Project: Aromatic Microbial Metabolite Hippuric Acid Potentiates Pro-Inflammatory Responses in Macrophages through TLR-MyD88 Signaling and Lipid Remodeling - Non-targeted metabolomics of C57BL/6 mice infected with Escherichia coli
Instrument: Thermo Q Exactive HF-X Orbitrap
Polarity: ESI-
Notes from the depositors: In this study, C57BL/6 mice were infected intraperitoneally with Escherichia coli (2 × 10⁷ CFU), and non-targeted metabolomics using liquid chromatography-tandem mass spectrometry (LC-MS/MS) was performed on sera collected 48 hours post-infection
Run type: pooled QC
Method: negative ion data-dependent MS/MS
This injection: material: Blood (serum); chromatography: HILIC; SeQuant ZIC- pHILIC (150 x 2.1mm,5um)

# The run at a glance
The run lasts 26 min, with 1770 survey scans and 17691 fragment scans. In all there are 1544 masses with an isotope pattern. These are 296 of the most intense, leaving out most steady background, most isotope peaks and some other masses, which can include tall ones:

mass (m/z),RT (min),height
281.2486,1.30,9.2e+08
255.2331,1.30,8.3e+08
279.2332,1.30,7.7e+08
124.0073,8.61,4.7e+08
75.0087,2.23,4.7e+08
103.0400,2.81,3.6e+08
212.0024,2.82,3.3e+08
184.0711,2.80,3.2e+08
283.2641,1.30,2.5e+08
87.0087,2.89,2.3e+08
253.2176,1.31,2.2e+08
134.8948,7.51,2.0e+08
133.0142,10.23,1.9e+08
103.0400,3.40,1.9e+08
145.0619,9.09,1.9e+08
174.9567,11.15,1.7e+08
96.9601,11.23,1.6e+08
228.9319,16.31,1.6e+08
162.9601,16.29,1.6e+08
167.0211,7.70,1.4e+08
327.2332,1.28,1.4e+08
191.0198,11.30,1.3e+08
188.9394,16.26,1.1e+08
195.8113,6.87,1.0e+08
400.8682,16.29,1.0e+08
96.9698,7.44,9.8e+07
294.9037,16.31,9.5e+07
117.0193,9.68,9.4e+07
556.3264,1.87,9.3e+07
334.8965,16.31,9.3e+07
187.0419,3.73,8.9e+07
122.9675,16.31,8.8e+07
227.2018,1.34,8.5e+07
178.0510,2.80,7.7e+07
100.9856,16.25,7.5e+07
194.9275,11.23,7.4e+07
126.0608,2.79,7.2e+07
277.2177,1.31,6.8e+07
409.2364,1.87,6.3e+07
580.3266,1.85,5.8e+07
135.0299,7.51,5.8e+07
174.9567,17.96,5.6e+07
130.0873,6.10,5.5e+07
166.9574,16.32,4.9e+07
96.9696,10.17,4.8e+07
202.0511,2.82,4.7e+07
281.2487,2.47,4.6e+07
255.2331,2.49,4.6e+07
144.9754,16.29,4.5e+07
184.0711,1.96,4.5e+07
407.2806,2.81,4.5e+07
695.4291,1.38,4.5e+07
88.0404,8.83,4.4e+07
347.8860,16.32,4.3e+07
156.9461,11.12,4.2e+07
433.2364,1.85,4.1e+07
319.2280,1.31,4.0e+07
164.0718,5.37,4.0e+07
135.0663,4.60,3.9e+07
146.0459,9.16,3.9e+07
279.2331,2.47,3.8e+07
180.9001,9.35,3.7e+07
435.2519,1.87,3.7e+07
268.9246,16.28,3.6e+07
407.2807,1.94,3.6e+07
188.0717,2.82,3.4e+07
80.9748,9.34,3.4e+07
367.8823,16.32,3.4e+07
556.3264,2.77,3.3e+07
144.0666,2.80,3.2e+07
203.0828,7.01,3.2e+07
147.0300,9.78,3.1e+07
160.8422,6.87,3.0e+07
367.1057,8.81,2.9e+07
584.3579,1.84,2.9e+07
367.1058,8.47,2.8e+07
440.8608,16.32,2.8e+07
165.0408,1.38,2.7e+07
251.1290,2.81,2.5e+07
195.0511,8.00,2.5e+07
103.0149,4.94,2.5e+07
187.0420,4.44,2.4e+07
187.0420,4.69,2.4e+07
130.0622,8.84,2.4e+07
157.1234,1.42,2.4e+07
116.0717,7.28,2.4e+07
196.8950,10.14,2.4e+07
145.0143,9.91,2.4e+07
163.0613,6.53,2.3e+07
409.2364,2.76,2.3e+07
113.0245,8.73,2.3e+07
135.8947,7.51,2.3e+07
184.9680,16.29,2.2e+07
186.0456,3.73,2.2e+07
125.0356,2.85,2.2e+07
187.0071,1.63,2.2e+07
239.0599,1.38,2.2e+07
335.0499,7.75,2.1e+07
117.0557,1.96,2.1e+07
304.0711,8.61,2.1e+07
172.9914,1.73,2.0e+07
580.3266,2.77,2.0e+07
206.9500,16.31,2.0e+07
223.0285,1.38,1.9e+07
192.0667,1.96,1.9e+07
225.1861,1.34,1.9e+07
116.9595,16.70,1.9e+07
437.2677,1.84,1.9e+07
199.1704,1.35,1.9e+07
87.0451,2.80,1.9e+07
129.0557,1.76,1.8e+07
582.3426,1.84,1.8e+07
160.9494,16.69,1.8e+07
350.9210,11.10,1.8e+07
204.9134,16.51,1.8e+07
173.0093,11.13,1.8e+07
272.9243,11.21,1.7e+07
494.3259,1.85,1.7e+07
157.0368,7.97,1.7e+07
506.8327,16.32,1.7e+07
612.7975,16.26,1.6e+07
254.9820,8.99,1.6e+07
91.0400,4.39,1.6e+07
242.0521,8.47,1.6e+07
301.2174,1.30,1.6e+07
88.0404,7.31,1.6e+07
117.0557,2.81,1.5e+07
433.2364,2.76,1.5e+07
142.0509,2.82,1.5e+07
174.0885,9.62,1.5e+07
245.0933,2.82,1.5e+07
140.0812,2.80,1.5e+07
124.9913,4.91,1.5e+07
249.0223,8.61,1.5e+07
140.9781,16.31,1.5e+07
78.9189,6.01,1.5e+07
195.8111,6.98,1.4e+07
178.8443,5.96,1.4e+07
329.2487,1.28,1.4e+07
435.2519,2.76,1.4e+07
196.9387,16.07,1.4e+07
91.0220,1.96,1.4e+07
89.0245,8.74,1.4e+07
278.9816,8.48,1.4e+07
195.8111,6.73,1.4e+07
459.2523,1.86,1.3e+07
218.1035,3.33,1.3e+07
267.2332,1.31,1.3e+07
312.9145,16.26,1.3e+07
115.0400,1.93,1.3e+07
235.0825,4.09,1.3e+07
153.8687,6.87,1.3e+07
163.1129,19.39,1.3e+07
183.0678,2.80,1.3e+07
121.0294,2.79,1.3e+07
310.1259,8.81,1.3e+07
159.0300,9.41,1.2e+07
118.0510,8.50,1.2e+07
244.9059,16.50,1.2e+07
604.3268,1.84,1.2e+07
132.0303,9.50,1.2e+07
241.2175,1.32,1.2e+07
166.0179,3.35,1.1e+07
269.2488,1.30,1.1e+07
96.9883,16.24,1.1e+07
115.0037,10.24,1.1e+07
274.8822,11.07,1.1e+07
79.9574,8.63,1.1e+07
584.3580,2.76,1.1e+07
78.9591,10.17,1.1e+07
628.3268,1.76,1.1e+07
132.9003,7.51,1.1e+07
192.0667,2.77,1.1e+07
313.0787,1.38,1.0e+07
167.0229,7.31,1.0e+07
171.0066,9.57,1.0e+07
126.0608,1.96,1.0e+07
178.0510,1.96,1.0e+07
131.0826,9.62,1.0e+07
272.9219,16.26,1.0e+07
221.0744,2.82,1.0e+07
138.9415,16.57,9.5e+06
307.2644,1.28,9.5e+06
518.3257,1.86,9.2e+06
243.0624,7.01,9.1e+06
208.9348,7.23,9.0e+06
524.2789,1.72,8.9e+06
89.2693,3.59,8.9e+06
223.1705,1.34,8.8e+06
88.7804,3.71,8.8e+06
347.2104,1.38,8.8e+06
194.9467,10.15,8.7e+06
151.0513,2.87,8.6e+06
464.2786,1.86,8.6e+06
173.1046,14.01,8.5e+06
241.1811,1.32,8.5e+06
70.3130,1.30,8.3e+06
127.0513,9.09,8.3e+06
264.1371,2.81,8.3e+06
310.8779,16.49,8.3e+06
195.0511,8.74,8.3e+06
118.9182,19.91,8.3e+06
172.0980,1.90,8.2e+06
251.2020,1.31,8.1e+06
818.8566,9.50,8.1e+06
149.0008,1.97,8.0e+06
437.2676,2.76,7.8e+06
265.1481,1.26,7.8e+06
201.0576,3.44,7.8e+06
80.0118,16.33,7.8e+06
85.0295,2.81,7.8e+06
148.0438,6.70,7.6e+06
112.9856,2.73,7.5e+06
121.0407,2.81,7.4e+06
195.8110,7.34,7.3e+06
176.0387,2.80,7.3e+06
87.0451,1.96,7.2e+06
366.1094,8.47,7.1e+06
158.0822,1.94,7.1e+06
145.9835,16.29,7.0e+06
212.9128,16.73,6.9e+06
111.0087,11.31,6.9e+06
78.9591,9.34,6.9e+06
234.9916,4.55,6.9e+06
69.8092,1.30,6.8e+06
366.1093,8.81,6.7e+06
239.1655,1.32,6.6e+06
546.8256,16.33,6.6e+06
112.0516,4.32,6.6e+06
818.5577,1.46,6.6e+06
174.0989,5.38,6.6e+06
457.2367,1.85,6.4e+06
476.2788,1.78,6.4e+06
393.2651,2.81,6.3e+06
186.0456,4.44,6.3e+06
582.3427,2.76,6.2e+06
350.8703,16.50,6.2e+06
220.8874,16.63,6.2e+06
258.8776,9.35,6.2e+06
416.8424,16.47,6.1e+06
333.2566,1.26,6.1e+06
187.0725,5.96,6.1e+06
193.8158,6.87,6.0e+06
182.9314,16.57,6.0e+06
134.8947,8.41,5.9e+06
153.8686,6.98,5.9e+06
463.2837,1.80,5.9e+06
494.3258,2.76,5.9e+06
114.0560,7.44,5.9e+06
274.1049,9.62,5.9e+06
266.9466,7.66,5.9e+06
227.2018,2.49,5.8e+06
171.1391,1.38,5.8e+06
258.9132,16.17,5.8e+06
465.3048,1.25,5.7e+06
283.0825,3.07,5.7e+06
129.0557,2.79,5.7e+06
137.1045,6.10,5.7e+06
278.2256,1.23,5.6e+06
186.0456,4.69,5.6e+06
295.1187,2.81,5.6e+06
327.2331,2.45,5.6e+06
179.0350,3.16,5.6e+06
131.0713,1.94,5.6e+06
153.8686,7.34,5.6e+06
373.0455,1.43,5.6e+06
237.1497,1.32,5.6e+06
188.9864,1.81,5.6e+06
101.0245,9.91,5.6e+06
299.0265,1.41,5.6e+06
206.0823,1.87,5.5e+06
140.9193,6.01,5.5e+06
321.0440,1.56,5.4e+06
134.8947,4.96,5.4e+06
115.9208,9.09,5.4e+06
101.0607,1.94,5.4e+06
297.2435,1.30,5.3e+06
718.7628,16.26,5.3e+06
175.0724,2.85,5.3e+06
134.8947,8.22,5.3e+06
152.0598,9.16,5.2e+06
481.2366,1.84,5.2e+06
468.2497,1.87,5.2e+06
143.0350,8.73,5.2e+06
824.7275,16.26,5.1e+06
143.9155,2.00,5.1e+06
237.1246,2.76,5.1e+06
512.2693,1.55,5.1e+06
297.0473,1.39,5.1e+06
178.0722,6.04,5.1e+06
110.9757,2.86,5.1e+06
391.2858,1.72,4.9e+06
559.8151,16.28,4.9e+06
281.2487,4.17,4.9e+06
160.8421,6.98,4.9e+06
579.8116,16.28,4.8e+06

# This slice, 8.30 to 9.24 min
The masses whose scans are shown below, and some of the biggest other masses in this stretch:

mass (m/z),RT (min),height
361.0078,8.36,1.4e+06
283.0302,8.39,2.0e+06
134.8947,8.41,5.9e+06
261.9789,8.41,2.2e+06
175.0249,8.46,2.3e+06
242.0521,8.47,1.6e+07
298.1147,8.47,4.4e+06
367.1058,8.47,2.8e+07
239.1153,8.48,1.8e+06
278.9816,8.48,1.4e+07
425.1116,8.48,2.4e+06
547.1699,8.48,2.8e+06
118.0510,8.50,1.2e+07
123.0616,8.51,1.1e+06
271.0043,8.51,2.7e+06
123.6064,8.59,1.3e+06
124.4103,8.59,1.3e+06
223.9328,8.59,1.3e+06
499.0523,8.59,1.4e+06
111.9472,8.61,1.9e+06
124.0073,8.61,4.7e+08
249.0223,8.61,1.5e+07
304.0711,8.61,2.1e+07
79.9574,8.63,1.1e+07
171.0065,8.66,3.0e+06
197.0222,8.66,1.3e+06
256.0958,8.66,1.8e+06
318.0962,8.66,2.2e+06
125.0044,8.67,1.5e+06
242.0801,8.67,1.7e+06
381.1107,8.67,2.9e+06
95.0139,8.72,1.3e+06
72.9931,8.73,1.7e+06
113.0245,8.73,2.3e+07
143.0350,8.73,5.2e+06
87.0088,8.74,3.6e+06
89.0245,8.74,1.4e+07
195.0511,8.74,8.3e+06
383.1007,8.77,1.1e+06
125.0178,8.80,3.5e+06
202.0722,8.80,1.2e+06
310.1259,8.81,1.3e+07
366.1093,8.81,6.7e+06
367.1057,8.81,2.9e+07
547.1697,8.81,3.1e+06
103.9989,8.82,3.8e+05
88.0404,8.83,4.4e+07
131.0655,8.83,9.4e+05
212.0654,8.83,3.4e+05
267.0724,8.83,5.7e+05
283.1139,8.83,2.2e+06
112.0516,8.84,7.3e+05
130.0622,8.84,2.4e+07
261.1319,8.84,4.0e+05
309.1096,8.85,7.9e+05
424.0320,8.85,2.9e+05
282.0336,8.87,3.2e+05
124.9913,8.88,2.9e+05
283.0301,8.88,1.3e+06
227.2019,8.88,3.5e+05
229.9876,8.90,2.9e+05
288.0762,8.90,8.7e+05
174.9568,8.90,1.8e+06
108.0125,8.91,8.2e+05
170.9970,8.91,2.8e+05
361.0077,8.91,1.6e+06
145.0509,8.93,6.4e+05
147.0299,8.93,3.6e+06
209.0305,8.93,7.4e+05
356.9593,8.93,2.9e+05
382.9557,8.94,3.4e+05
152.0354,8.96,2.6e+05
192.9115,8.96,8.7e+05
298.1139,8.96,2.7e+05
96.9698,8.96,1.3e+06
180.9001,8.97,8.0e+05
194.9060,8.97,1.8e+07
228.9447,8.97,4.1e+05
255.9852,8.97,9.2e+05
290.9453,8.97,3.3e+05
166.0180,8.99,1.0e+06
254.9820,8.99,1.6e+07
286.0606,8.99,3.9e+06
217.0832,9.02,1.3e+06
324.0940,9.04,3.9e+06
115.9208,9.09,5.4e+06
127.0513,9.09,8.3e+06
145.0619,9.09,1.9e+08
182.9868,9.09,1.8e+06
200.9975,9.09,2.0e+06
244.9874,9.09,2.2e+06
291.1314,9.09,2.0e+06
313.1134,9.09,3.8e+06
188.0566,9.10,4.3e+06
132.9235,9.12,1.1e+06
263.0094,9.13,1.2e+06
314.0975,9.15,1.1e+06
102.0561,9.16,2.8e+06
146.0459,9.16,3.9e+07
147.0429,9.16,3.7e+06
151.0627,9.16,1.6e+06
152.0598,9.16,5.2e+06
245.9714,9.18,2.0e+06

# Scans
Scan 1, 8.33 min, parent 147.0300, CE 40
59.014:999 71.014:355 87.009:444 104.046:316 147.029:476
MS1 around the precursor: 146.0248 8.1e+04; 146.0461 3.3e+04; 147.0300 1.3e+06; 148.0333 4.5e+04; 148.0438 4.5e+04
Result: Composition C5H7O5-; not identified further.
Peak assignments:
  59.014 C2H3O2-
  71.014 C3H3O2-
  87.009 C3H3O3-
  147.029 precursor

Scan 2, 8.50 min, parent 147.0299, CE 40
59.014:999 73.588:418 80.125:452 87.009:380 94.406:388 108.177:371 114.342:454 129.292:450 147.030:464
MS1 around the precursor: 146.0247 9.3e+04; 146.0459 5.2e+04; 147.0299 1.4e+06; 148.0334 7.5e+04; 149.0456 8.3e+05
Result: Composition C5H7O5-; not identified further. This scan alone may not settle the call. Much of the strong signal is not assigned to this ion.

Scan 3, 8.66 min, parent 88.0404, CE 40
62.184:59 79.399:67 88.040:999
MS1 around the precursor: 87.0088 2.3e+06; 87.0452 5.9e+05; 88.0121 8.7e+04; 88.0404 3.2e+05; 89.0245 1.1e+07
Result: Ion formula probably C3H6NO2-. This scan alone may not settle the call.

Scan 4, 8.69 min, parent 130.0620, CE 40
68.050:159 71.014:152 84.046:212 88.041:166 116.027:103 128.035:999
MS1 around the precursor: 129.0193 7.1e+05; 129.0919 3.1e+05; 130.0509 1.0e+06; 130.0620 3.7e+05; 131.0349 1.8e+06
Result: C4H8N3O2-; most likely C4H9N3O2 as [M-H]-. No structure assigned. The spectrum may be mixed.

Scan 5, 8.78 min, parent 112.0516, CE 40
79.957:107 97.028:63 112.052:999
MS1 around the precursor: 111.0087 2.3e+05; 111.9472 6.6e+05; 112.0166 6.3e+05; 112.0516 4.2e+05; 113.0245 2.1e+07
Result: Ion formula probably C4H6N3O-. This ion alone may not settle the call. The spectrum may be mixed.

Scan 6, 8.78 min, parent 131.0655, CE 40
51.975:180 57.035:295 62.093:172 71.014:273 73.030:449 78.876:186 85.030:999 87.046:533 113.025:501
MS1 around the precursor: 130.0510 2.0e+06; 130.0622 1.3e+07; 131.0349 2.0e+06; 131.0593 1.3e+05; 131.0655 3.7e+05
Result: Ion formula probably C4H8N3O2-. What was isolated is the M+1 isotope of that ion. The spectrum may be mixed.

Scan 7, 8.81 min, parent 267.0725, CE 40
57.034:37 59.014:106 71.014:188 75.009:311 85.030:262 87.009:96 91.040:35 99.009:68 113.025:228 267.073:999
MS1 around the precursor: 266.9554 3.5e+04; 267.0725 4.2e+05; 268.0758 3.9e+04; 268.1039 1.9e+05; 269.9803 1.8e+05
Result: C9H15O9-; most likely C9H16O9 as [M-H]-. No structure assigned.
Possible structures for C9H16O9 [M-H]- (probability):
  O=C(O)C1OC(OCC(O)CO)C(O)C(O)C1O (in silico): 0.06
  O=C(O)C1OC(C(O)C(O)CO)C(O)C(O)C1O: 0.05
  O=C(O)C1OC(OC(CO)CO)C(O)C(O)C1O (in silico): 0.04
  not listed: 0.85
Peak assignments:
  57.034 C3H5O-
  59.014 C2H3O2-
  71.014 C3H3O2-
  75.009 C2H3O3-
  85.030 C4H5O2-
  87.009 C3H3O3-
  91.040 C3H7O3-
  99.009 C4H3O3-
  113.025 C5H5O3-
  267.073 precursor

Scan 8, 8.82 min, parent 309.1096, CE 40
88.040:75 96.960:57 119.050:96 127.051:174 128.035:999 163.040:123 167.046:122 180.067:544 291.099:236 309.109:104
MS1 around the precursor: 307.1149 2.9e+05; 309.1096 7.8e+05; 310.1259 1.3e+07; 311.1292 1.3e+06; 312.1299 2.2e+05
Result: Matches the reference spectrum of Glutamyltyrosine. Formula C14H18N2O6, ion [M-H]-, structure NC(CCC(O)=NC(Cc1ccc(O)cc1)C(=O)O)C(=O)O.
Peak assignments:
  119.050 C8H7O-
  127.051 C5H7N2O2-
  128.035 C5H6NO3-
  163.040 C9H7O3-
  167.046 C7H7N2O3-
  180.067 C9H10NO3-
  291.099 C14H15N2O5-
  309.109 precursor

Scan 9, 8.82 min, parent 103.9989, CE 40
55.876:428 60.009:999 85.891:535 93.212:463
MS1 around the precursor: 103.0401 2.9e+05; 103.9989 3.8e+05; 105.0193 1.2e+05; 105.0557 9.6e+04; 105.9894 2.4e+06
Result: Composition C2H2NO4-; not identified further. This scan alone may not settle the call. Much of the strong signal is not assigned to this ion.

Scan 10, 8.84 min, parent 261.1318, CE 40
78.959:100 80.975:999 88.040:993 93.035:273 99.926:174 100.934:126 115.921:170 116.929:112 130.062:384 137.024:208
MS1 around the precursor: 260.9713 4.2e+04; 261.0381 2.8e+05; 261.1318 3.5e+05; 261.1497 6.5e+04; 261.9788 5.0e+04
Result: Elutes with scan 4, and together they fit one molecule, C4H9N3O2, as [M-H]- there and [2M-H]- here. From this scan alone: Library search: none. No formula scored well. The spectrum may be mixed.

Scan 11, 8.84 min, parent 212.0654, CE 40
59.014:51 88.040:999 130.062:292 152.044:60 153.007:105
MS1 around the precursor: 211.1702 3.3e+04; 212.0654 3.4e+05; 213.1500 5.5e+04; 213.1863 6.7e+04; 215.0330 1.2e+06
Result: Appears at about the same time as scan 4, and together they fit one molecule, C4H9N3O2, as [M-H]- there and [M-H+CH3COONa]- here. Going by this scan only: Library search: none. No formula scored well.

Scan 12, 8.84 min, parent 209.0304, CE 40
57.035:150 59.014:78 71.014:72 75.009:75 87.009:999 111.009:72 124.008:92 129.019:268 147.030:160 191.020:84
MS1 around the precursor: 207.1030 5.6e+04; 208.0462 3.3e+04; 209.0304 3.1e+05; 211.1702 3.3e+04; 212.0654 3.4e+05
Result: Composition C6H9O8-; not identified further.
Peak assignments:
  57.035 C3H5O-
  59.014 C2H3O2-
  71.014 C3H3O2-
  75.009 C2H3O3-
  87.009 C3H3O3-
  111.009 C5H3O3-
  129.019 C5H5O4-
  147.030 C5H7O5-
  191.020 C6H7O7-

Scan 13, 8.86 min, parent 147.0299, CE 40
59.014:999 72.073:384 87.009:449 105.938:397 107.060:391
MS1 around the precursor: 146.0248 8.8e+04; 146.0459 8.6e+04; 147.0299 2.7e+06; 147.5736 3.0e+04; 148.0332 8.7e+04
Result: Composition C5H7O5-; not identified further.
Peak assignments:
  59.014 C2H3O2-
  87.009 C3H3O3-

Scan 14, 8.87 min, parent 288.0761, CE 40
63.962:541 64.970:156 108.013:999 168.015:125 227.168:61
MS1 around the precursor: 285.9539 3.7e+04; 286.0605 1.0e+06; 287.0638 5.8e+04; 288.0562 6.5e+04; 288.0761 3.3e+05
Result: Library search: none. Tentative formulas, best first: C8H18NO8S-, score 0.80. If C8H18NO8S-: fragments: 168.015 C3H6NO7-, 108.013 C2H6NO2S-, 64.970 HO2S-. Precursor loses C6H12O6 to 108.013.

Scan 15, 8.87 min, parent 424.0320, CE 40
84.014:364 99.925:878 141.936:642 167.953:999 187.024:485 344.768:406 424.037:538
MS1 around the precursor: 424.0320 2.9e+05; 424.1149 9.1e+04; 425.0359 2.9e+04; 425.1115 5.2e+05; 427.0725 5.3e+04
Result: Likely inorganic or metal-containing ion.

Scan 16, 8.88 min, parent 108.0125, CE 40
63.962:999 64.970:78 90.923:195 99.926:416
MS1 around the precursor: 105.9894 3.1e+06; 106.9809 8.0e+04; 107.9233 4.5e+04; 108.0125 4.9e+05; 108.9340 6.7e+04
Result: [M-H]- of C2H7NO2S; best candidate, uncertain: Hypotaurine, NCCS(=O)O.
Possible structures for C2H7NO2S [M-H]- (probability):
  Hypotaurine, NCCS(=O)O: 0.62
  CCN[SH](=O)=O: 0.10
  CN(C)[SH](=O)=O: 0.09
  not listed: 0.19
Peak assignments:
  64.970 HO2S-

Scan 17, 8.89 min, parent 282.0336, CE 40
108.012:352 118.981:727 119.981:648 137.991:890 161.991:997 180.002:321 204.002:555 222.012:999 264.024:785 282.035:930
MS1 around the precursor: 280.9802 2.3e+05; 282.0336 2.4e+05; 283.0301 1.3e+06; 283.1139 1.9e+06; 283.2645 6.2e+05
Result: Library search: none. Tentative formulas, best first: C5H18NO6P2S-, score 0.82. If C5H18NO6P2S-: fragment formulas: 222.012 C3H14NO4P2S-, 204.002 C3H12NO3P2S-, 180.002 CH12NO3P2S-, 118.981 C3H3O3S-, 108.012 C2H6NO2S-. Precursor loses C2H4O2 to 222.012.

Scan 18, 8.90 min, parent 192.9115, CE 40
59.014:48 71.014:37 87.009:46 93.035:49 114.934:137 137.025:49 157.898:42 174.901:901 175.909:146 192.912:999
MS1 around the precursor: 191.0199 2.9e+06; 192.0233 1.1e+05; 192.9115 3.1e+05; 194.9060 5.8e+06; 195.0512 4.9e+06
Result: Likely inorganic or metal-containing ion.

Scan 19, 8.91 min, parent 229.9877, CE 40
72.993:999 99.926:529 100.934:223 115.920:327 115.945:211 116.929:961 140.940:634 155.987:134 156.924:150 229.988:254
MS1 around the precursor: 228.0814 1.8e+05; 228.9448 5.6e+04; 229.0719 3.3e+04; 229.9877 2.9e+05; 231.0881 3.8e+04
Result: Likely inorganic or metal-containing ion.

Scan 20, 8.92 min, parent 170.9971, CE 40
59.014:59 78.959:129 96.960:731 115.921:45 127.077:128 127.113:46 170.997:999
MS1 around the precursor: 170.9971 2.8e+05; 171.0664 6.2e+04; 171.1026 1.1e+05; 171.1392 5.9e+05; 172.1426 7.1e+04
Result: Composition C3H7O6S-; not identified further.
Peak assignments:
  59.014 C2H3O2-
  96.960 HO4S-
  170.997 precursor

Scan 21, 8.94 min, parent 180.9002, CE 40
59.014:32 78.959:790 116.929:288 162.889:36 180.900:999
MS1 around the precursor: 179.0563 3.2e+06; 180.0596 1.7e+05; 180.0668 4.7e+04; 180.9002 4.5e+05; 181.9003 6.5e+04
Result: Likely inorganic or metal-containing ion.

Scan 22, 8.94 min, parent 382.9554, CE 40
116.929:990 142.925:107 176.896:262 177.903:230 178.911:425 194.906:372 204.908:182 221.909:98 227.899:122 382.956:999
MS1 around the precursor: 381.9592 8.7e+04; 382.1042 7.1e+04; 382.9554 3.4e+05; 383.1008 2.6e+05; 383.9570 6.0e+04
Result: Likely inorganic or metal-containing ion.

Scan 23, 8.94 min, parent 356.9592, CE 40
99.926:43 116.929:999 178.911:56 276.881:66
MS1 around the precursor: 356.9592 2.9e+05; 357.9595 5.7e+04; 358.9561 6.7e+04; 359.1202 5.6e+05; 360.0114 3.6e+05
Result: Likely inorganic or metal-containing ion.

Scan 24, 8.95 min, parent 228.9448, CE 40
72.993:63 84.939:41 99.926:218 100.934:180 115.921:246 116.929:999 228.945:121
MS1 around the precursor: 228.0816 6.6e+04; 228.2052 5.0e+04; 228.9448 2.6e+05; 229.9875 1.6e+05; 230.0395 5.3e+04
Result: Likely inorganic or metal-containing ion.

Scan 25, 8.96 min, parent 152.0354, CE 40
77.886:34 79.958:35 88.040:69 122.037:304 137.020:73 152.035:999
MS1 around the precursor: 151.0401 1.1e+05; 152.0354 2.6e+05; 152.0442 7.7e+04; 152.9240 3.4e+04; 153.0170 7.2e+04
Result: C7H6NO3-; most likely C7H7NO3 as [M-H]-. No structure assigned.

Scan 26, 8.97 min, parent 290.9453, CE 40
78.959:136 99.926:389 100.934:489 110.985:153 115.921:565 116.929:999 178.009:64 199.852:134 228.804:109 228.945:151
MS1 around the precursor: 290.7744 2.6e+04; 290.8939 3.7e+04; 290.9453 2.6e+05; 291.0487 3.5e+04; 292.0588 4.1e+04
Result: Likely inorganic or metal-containing ion.

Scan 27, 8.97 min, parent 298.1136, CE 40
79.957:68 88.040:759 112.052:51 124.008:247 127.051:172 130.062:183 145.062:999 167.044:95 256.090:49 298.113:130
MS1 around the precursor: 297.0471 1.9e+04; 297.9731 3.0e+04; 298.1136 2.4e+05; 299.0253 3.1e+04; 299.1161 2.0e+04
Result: Ion formula probably C10H20NO9-. This scan alone may not settle the call. Much of the strong signal is not assigned to this ion.

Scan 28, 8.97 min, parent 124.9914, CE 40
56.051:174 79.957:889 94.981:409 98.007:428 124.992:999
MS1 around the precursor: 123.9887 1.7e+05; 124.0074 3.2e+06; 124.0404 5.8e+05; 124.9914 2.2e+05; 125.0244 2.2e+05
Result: Likely Isethionic acid, O=S(=O)(O)CCO (C2H6O4S, [M-H]-). The spectrum may be mixed.
Possible structures for C2H6O4S [M-H]- (probability):
  Isethionic acid, O=S(=O)(O)CCO: 0.88
  not listed: 0.12
Peak assignments:
  94.981 CH3O3S-
  124.992 precursor

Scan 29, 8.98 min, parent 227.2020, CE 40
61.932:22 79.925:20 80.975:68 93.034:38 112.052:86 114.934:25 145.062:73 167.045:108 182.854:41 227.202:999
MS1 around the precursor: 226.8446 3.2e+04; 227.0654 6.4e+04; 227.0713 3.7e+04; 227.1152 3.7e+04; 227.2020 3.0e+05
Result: Ion formula probably C14H27O2-. This scan alone may not settle the call.

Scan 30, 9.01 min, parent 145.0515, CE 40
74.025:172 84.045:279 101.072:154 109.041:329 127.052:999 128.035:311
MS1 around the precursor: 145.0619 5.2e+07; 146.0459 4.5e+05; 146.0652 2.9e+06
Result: Ion formula probably C7H5N4-. The call may need more than this one scan. Much of the strong signal is not assigned to this ion. The spectrum may be mixed.

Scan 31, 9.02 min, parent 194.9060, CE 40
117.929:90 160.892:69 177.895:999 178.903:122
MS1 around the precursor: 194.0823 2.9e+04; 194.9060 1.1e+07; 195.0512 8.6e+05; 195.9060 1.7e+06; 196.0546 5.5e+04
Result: Likely inorganic or metal-containing ion.

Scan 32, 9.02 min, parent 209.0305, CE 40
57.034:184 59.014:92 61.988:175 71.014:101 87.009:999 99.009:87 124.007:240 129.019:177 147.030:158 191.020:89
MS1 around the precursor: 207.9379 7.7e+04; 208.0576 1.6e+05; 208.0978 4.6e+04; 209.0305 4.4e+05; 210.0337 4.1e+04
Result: Composition C6H9O8-; not identified further.
Peak assignments:
  57.034 C3H5O-
  59.014 C2H3O2-
  71.014 C3H3O2-
  87.009 C3H3O3-
  99.009 C4H3O3-
  129.019 C5H5O4-
  147.030 C5H7O5-
  191.020 C6H7O7-

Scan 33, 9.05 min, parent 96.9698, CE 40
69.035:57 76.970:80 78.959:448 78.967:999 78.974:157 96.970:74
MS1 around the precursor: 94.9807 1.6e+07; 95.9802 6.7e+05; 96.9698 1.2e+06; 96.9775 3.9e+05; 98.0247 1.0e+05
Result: Likely inorganic or metal-containing ion.

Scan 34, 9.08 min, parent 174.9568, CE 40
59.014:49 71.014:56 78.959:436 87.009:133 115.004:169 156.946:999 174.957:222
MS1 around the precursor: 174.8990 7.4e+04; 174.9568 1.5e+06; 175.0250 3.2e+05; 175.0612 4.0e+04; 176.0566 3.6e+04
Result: CH5O6P2-; most likely CH6O6P2 as [M-H]-. No structure assigned. Class: Organic phosphonic acids and derivatives.
Possible structures for CH6O6P2 [M-H]- (probability):
  Medronic acid, O=P(O)(O)CP(=O)(O)O: 0.40
  [hydroxy(hydroxymethyl)phosphoryl]phosphonic acid, O=P(O)(O)P(=O)(O)CO: 0.04
  not listed: 0.56
Peak assignments:
  78.959 O3P-
  156.946 CH3O5P2-
  174.957 precursor

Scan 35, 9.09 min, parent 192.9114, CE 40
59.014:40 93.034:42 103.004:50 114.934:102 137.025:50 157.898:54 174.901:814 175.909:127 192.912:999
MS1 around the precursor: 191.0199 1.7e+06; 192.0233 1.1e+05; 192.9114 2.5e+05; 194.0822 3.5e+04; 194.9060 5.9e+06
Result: Likely inorganic or metal-containing ion.

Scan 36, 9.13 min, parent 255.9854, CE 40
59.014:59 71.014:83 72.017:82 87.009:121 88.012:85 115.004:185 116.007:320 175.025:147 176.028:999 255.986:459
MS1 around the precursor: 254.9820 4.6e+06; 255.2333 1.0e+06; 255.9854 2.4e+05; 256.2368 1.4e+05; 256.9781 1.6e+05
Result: Composition C6H7O9S-; not identified further. What was isolated is the M+1 isotope of that ion.

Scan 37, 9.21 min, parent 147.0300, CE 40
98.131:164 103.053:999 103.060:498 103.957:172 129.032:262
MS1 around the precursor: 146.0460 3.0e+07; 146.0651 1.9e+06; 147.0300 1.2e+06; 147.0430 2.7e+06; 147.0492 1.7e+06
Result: Composition C5H7O5-; not identified further. This scan alone may not settle the call. Much of the strong signal is not assigned to this ion. The spectrum may be mixed.

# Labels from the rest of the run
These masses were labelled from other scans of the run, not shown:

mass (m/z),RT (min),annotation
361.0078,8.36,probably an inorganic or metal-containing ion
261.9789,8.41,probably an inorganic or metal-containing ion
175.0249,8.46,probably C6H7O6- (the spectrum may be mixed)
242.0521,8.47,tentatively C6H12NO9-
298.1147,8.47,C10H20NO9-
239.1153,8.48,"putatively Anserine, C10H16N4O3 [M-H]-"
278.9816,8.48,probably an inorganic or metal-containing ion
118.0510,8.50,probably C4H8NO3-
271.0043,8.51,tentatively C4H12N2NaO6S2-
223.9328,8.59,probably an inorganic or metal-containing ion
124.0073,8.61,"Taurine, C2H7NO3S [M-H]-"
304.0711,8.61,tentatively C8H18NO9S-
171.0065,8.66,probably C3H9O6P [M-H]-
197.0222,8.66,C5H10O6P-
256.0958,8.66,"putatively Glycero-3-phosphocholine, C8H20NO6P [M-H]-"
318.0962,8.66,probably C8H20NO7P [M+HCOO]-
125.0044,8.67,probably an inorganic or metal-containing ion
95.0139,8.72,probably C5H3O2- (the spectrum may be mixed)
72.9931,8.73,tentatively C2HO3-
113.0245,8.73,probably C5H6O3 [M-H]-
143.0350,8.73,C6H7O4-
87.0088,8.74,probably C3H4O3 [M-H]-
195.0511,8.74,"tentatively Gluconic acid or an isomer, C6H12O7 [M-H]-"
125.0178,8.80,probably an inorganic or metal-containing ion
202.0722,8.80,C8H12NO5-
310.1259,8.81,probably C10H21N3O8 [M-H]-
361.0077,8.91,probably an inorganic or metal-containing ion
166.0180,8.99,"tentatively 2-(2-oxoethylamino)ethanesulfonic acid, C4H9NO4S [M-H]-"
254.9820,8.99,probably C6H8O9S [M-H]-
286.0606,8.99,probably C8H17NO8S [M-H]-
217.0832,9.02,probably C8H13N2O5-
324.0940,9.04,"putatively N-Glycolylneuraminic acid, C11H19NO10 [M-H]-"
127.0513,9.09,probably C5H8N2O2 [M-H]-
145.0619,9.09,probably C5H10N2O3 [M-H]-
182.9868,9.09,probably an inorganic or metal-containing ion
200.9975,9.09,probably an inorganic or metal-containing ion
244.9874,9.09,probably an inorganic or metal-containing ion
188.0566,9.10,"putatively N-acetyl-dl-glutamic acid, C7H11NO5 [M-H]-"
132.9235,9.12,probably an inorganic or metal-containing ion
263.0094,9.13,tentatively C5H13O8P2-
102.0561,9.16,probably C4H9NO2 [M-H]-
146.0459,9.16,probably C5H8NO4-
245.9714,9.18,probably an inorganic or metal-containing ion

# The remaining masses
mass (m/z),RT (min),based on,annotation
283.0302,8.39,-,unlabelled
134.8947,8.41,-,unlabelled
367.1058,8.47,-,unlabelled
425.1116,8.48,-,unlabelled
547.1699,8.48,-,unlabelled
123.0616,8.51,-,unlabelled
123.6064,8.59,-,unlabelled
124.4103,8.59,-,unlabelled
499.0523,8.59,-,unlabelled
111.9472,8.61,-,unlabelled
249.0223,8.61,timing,probably [2M-H]- of the molecule that gives 124.0073 (Taurine)
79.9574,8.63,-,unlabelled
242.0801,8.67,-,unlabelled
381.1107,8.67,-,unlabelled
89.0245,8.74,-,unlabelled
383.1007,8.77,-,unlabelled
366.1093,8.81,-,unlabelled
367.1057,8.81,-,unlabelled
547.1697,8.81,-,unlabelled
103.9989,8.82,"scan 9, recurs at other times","probably C2H2NO4- (the spectrum may be mixed) (perhaps background, or a peak's tail)"
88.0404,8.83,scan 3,tentatively C3H6NO2-
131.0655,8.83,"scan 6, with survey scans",probably an isotope peak of 130.0622
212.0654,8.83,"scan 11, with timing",probably [M-H+CH3COONa]- of the molecule that gives 130.0622 (C4H9N3O2)
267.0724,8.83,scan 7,probably C9H16O9 [M-H]-
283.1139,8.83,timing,probably [2M+Na-2H]- of the molecule that gives 130.0622 (C4H9N3O2)
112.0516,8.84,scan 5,tentatively C4H6N3O- (the spectrum may be mixed)
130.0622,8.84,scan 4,probably C4H9N3O2 [M-H]- (the spectrum may be mixed)
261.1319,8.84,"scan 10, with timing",probably [2M-H]- of the molecule that gives 130.0622 (C4H9N3O2)
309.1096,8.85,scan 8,"putatively Glutamyltyrosine, C14H18N2O6 [M-H]-"
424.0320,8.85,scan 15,probably an inorganic or metal-containing ion
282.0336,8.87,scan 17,unlabelled
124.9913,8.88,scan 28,"likely Isethionic acid, C2H6O4S [M-H]- (the spectrum may be mixed)"
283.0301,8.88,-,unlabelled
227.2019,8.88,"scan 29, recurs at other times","tentatively C14H27O2- (perhaps background, or a peak's tail)"
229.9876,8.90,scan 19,probably an inorganic or metal-containing ion
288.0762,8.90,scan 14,unlabelled
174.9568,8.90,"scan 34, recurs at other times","probably CH6O6P2 [M-H]- (perhaps background, or a peak's tail)"
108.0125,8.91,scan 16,"tentatively Hypotaurine, C2H7NO2S [M-H]-"
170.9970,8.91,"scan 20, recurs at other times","C3H7O6S- (perhaps background, or a peak's tail)"
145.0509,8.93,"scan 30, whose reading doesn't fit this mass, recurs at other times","unlabelled (perhaps background, or a peak's tail)"
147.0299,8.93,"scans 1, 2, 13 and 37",C5H7O5-
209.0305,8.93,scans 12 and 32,C6H9O8-
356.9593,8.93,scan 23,probably an inorganic or metal-containing ion
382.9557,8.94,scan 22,probably an inorganic or metal-containing ion
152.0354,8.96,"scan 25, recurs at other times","probably C7H7NO3 [M-H]- (perhaps background, or a peak's tail)"
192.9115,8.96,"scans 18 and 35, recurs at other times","probably an inorganic or metal-containing ion (perhaps background, or a peak's tail)"
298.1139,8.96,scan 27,tentatively C10H20NO9- (the spectrum may be mixed)
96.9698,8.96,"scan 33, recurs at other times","probably an inorganic or metal-containing ion (perhaps background, or a peak's tail)"
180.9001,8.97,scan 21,probably an inorganic or metal-containing ion
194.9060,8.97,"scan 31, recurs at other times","probably an inorganic or metal-containing ion (perhaps background, or a peak's tail)"
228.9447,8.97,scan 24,probably an inorganic or metal-containing ion
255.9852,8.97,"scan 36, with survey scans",probably an isotope peak of 254.9820
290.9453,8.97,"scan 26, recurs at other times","probably an inorganic or metal-containing ion (perhaps background, or a peak's tail)"
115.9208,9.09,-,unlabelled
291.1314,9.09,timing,probably [2M-H]- of the molecule that gives 145.0619 (C5H10N2O3)
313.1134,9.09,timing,probably [2M+Na-2H]- of the molecule that gives 145.0619 (C5H10N2O3)
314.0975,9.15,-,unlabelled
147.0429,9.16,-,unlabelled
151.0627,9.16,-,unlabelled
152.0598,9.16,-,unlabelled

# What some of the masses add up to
- At 8.61 min, 2 masses probably come from one molecule, Taurine (C2H7NO3S): 124.0073 [M-H]- and 249.0223 [2M-H]-.
- At 8.84 min, 4 masses probably come from one molecule, C4H9N3O2: 130.0622 [M-H]-, 212.0654 [M-H+CH3COONa]-, 261.1319 [2M-H]- and 283.1139 [2M+Na-2H]-.
- At 9.09 min, 3 masses probably come from one molecule, C5H10N2O3: 145.0619 [M-H]-, 291.1314 [2M-H]- and 313.1134 [2M+Na-2H]-.